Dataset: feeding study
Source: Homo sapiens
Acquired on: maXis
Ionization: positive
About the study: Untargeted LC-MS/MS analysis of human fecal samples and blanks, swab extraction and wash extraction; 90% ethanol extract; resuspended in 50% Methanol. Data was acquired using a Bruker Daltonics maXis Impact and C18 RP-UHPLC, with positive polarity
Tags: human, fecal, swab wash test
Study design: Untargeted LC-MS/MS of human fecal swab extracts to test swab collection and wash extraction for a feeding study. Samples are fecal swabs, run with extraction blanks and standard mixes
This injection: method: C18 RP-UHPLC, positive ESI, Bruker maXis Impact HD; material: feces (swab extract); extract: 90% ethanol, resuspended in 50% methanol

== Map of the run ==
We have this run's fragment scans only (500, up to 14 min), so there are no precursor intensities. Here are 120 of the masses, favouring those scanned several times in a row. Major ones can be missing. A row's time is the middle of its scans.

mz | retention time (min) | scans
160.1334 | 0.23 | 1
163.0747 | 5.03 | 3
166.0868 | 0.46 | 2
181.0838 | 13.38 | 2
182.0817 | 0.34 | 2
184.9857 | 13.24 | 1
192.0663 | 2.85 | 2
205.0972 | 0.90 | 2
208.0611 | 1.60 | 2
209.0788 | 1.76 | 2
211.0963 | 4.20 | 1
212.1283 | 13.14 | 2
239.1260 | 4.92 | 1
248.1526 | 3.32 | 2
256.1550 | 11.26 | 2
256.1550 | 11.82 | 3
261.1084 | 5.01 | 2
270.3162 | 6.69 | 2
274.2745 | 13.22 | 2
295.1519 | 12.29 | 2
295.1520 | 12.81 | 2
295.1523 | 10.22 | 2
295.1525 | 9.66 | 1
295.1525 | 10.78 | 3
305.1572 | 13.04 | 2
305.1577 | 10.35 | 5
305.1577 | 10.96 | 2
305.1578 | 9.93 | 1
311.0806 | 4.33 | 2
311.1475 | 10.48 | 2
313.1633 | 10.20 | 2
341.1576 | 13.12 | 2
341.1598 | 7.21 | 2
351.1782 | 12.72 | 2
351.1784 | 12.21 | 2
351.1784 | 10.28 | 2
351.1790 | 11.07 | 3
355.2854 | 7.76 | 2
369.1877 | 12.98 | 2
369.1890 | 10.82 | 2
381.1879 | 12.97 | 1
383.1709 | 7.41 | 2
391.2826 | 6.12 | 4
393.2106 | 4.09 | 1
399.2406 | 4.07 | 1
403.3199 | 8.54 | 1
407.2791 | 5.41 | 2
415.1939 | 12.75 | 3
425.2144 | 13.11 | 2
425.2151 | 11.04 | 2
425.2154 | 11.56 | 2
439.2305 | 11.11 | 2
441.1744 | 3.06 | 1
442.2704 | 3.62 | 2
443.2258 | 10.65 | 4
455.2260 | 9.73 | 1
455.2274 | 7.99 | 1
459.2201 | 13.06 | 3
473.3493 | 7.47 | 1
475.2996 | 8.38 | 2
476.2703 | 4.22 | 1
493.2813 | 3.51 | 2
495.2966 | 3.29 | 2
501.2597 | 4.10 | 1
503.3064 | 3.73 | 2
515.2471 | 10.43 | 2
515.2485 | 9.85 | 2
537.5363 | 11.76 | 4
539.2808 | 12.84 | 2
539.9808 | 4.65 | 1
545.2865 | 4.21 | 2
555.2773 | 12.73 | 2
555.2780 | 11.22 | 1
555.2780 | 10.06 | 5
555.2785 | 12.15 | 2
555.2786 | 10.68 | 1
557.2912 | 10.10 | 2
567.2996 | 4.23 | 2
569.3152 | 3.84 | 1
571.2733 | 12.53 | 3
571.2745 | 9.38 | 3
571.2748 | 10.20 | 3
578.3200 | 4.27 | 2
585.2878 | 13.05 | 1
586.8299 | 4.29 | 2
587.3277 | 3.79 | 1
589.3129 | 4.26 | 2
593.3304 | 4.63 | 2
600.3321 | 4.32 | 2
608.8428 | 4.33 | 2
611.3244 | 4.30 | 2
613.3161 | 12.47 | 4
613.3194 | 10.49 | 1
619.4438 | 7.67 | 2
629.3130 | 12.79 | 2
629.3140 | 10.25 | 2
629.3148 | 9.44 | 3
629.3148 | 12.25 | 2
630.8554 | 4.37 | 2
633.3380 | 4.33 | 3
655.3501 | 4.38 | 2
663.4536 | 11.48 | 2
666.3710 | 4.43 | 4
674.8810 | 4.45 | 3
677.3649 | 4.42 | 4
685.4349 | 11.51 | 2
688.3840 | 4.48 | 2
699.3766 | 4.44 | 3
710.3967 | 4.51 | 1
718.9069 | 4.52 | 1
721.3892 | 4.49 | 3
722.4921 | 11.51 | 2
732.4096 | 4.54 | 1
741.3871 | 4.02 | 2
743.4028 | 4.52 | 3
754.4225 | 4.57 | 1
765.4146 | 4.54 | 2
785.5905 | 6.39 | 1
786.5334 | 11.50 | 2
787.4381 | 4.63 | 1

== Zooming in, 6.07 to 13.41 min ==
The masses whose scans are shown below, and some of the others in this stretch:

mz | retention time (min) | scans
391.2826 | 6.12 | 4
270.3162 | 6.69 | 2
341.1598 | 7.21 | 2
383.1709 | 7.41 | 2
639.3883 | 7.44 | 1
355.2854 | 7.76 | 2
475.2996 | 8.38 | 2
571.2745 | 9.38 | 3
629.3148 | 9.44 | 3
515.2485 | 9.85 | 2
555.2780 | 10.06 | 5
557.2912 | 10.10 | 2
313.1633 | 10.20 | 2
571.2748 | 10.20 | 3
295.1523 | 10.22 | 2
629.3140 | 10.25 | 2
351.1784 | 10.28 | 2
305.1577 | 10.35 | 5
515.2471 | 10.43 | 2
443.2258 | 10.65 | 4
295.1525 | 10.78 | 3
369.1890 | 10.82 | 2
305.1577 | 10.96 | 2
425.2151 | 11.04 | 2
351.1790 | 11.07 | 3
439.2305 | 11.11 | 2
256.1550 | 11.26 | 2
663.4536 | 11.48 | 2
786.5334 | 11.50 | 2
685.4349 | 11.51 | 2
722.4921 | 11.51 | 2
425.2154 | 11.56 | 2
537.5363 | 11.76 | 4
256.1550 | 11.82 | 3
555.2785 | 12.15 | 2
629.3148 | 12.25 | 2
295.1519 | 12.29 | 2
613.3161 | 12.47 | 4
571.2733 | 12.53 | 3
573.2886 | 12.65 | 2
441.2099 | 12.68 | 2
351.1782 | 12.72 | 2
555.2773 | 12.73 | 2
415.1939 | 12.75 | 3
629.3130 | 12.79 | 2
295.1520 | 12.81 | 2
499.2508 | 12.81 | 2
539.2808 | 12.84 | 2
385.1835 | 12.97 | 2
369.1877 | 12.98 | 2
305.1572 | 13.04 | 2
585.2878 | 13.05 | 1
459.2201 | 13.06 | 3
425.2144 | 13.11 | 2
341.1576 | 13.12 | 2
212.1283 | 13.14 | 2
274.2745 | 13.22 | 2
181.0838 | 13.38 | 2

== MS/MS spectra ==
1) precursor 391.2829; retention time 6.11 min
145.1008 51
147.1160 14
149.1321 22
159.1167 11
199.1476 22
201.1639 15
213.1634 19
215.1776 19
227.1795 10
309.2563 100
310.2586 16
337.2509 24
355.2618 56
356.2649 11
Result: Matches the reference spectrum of 12-Ketolithocholic acid. Formula C24H38O4, ion [M+H]+, structure O=C(O)CCC(C)C1CCC2C3CCC4CC(O)CCC4(C)C3CC(=O)C12C. (Lipids and lipid-like molecules / Steroids and steroid derivatives).
Peaks:
  355.2618 = C24H35O2+
  337.2509 = C24H33O+
  309.2563 = C23H33+
  227.1795 = C17H23+
  215.1776 = C16H23+
  213.1634 = C16H21+
  201.1639 = C15H21+
  199.1476 = C15H19+
  159.1167 = C12H15+
  149.1321 = C11H17+
  147.1160 = C11H15+
  145.1008 = C11H13+

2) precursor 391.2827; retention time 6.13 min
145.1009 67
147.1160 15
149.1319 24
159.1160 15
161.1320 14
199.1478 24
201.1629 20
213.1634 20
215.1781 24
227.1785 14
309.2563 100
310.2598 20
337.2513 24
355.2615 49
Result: [M+H]+ of 12-Ketolithocholic acid (C24H38O4); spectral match. CC(CCC(=O)O)C1CCC2C3CCC4CC(O)CCC4(C)C3CC(=O)C12C.
Peaks:
  355.2615 = C24H35O2+
  337.2513 = C24H33O+
  309.2563 = C23H33+
  227.1785 = C17H23+
  215.1781 = C16H23+
  213.1634 = C16H21+
  201.1629 = C15H21+
  199.1478 = C15H19+
  161.1320 = C12H17+
  159.1160 = C12H15+
  149.1319 = C11H17+
  147.1160 = C11H15+
  145.1009 = C11H13+

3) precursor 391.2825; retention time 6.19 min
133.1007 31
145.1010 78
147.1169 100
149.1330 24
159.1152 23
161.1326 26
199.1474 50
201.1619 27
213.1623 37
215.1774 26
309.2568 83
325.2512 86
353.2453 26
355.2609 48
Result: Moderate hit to 12-Ketolithocholic acid, CC(CCC(=O)O)C1CCC2C3CCC4CC(O)CCC4(C)C3CC(=O)C12C; C24H38O4 as [M+H]+. The formula is firmer than the structure. Belongs to Steroids and steroid derivatives.
Peaks:
  355.2609 = C24H35O2+
  309.2568 = C23H33+
  213.1623 = C16H21+
  199.1474 = C15H19+
  161.1326 = C12H17+
  149.1330 = C11H17+
  147.1169 = C11H15+
  145.1010 = C11H13+
  133.1007 = C10H13+

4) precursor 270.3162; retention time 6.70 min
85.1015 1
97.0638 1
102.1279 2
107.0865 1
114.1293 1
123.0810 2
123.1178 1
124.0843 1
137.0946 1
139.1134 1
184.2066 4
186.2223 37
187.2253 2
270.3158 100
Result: Composition C18H40N+; not identified further. (p = 1.00). Likely class: Organonitrogen compounds.
Peaks:
  270.3158 = C18H40N+ (precursor)
  186.2223 = C12H28N+
  184.2066 = C12H26N+
  102.1279 = C6H16N+

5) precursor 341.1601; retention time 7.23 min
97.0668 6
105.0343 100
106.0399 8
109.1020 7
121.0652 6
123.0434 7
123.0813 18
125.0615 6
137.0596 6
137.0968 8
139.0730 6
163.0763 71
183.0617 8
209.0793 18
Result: By mass alone: 125.0615 C7H9O2+, 109.1020 C8H13+. No confident formula. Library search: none.

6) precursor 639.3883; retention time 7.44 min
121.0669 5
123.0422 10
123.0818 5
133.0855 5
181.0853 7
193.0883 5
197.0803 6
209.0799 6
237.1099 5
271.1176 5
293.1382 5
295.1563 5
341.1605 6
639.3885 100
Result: Ranked ion formulas (unconfirmed): C36H56NaO8+ 0.13. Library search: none.

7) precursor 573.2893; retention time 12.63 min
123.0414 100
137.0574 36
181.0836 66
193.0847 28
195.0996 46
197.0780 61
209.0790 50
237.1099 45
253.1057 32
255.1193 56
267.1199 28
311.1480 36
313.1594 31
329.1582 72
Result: Ranked ion formulas (unconfirmed): C26H46NaO12+ 0.11. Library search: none.

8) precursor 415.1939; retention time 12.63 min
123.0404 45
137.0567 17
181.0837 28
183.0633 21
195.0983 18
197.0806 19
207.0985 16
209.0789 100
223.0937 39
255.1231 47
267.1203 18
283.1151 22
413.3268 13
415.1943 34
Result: Ion formula probably C18H32NaO9+. Another ion of the same compound would help confirm this. (p = 0.74).
Peaks:
  415.1943 = C18H32NaO9+ (precursor)
  283.1151 = C12H20NaO6+
  267.1203 = C12H20NaO5+
  223.0937 = C10H16NaO4+
  207.0985 = C10H16NaO3+
  183.0633 = C7H12NaO4+

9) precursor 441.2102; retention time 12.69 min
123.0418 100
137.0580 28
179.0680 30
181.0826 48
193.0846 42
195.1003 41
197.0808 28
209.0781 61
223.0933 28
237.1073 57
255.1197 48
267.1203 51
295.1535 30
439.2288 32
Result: Ion C20H34NaO9+, likely [M+Na]+ of C20H34O9; structure open. This scan alone may not settle the call. (p = 0.81).
Peaks:
  267.1203 = C12H20NaO5+
  223.0933 = C10H16NaO4+
  179.0680 = C8H12NaO3+

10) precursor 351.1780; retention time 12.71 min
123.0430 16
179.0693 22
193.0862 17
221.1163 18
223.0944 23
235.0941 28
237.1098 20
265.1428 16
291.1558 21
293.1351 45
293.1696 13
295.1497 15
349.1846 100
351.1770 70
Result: Ion C17H28NaO6+, likely [M+Na]+ of C17H28O6; structure open. This scan alone may not settle the call. (p = 0.77).
Peaks:
  351.1770 = C17H28NaO6+ (precursor)
  295.1497 = C14H24NaO5+
  293.1351 = C14H22NaO5+
  291.1558 = C15H24NaO4+
  235.0941 = C11H16NaO4+
  223.0944 = C10H16NaO4+
  193.0862 = C11H13O3+

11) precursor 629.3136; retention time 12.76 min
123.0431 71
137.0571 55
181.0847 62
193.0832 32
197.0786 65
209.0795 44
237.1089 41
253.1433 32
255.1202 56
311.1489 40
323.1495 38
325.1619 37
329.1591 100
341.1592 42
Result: Ranked ion formulas (unconfirmed): C29H50NaO13+ 0.10. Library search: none.

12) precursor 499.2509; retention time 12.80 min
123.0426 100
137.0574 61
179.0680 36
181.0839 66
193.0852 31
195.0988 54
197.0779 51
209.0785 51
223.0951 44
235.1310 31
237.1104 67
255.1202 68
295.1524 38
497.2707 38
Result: Ranked ion formulas (unconfirmed): C23H40NaO10+ 0.11. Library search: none.

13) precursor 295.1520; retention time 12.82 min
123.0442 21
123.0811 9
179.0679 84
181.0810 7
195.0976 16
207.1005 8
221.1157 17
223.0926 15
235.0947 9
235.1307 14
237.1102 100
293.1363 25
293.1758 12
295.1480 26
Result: Ion formula probably C14H24NaO5+. (p = 0.80).
Peaks:
  235.1307 = C12H20NaO3+
  235.0947 = C11H16NaO4+
  223.0926 = C10H16NaO4+
  179.0679 = C8H12NaO3+
Ranked candidates for C14H24O5 [M+Na]+:
  1,2-bis[(4S)-2,2-dimethyl-1,3-dioxolan-4-yl]but-3-en-2-ol, C=CC(O)(CC1COC(C)(C)O1)C1COC(C)(C)O1 (0.16)
  other (0.84)

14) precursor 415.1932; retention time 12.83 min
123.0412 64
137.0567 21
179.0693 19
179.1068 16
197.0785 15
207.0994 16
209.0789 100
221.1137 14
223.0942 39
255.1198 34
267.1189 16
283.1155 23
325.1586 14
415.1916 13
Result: Ion formula probably C18H32NaO9+. Another ion of the same compound would help confirm this. (p = 0.59).
Peaks:
  415.1916 = C18H32NaO9+ (precursor)
  283.1155 = C12H20NaO6+
  267.1189 = C12H20NaO5+
  223.0942 = C10H16NaO4+
  221.1137 = C11H18NaO3+
  207.0994 = C10H16NaO3+
  179.1068 = C11H15O2+

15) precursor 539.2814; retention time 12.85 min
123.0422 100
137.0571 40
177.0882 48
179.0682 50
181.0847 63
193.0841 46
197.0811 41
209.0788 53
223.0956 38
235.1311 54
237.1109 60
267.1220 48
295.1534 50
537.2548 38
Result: Ranked ion formulas (unconfirmed): C26H44NaO10+ 0.11. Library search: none.

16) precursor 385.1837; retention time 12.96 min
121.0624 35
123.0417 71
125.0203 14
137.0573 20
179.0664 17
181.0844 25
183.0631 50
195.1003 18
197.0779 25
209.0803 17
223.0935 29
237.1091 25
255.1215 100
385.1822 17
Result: Ion formula probably C17H30NaO8+. (p = 0.60).
Peaks:
  385.1822 = C17H30NaO8+ (precursor)
  223.0935 = C10H16NaO4+
  183.0631 = C7H12NaO4+
  179.0664 = C8H12NaO3+
  125.0203 = C4H6NaO3+
  121.0624 = C6H10NaO+

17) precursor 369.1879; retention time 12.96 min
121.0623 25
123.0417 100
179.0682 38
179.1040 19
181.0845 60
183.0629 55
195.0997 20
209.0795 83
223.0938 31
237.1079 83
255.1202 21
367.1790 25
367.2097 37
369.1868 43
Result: Ion C17H30NaO7+, likely [M+Na]+ of C17H30O7; structure open. This scan alone may not settle the call. (p = 0.76).
Peaks:
  369.1868 = C17H30NaO7+ (precursor)
  223.0938 = C10H16NaO4+
  183.0629 = C7H12NaO4+
  179.1040 = C9H16NaO2+
  179.0682 = C8H12NaO3+
  121.0623 = C6H10NaO+

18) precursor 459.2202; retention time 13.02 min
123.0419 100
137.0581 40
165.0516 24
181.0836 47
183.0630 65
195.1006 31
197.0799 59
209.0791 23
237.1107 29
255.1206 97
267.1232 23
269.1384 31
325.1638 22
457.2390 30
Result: Ranked ion formulas (unconfirmed): C20H36NaO10+ 0.12. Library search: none.

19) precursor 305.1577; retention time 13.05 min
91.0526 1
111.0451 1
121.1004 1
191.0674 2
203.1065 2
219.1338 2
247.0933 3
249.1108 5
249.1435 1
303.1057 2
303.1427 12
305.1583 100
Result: Ranked ion formulas (unconfirmed): C12H26NaO7+ 0.16. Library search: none.

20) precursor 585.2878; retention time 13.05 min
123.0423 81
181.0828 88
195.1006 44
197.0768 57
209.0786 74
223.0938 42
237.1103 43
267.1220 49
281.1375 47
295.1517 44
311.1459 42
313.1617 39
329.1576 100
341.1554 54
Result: Ranked ion formulas (unconfirmed): C27H46NaO12+ 0.13. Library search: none.

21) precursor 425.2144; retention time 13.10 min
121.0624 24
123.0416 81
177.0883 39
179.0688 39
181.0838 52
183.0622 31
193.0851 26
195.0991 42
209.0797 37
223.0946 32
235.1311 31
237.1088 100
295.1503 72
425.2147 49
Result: Ion C20H34NaO8+, likely [M+Na]+ of C20H34O8; structure open. (p = 0.89).
Peaks:
  425.2147 = C20H34NaO8+ (precursor)
  295.1503 = C14H24NaO5+
  183.0622 = C7H12NaO4+
  177.0883 = C9H14NaO2+
  121.0624 = C6H10NaO+

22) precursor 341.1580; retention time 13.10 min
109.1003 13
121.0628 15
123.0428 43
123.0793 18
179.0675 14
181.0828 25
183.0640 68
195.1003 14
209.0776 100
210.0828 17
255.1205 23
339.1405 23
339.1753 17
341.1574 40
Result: Ion formula probably C15H26NaO7+. The call may need more than this one scan. (p = 0.58).
Peaks:
  341.1574 = C15H26NaO7+ (precursor)
  179.0675 = C8H12NaO3+
  121.0628 = C6H10NaO+

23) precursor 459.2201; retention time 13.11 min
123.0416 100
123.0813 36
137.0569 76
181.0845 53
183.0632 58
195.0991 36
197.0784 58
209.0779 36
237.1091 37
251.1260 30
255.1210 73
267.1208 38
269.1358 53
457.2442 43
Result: Ranked ion formulas (unconfirmed): C20H36NaO10+ 0.11. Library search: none.

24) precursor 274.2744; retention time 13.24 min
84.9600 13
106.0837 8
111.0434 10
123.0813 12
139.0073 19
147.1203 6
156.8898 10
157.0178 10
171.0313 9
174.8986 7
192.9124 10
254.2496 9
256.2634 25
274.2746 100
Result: Ion formula probably C16H36NO2+.

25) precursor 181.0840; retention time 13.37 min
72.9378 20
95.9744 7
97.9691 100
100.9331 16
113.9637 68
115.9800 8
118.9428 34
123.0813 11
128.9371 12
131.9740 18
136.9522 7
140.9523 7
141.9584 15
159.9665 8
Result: Likely inorganic or metal-containing ion. (p = 0.80)

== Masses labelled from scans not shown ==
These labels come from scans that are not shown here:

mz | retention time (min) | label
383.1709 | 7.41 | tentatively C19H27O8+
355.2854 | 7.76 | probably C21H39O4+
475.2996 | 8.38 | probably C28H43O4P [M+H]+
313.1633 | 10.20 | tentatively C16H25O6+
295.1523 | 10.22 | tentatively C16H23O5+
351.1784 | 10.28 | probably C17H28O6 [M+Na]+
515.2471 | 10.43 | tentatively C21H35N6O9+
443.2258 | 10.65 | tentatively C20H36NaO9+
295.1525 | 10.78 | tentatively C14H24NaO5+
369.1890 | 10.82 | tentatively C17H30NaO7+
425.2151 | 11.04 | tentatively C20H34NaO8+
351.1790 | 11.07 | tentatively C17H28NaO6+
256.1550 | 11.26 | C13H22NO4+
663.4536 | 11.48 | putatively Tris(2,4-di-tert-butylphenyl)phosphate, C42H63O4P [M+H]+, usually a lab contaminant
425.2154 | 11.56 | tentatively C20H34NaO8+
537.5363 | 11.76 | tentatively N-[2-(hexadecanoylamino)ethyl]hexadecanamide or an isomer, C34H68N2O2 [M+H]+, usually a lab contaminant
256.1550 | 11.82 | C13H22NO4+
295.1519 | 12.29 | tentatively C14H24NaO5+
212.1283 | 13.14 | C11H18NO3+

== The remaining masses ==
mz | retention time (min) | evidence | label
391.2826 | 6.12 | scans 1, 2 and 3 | putatively 12-Ketolithocholic acid, C24H38O4 [M+H]+
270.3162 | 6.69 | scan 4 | C18H40N+
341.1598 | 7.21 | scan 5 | no label
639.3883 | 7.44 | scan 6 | no label
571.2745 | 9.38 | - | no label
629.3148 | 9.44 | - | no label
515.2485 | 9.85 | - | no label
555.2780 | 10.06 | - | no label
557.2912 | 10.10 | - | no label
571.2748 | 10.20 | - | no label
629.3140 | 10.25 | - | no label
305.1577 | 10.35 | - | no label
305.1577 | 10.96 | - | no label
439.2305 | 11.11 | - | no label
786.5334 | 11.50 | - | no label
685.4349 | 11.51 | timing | probably [M+Na]+ of the molecule that gives 663.4536 (putatively Tris(2,4-di-tert-butylphenyl)phosphate), usually a lab contaminant
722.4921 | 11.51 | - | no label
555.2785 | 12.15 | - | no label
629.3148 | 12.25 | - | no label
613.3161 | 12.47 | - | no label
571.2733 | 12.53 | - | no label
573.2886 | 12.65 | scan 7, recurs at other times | no label (perhaps background, or a peak's tail)
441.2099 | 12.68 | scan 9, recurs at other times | probably C20H34O9 [M+Na]+ (perhaps background, or a peak's tail)
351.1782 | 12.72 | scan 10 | probably C17H28O6 [M+Na]+
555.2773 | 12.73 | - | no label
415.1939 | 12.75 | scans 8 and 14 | tentatively C18H32NaO9+
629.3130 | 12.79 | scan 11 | no label
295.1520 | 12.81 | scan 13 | tentatively C14H24NaO5+
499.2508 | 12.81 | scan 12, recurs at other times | no label (perhaps background, or a peak's tail)
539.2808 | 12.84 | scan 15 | no label
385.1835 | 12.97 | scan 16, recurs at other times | tentatively C17H30NaO8+ (perhaps background, or a peak's tail)
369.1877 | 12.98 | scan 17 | probably C17H30O7 [M+Na]+
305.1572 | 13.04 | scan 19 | no label
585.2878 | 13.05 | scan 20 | no label
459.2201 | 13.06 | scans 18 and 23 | no label
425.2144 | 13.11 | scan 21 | probably C20H34O8 [M+Na]+
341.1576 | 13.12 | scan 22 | tentatively C15H26NaO7+
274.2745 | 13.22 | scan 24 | tentatively C16H36NO2+
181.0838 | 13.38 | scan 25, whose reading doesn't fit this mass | no label

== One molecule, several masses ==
- At 11.48 min, 2 masses probably come from one molecule, putatively Tris(2,4-di-tert-butylphenyl)phosphate (C42H63O4P), usually a lab contaminant: 663.4536 [M+H]+ and 685.4349 [M+Na]+.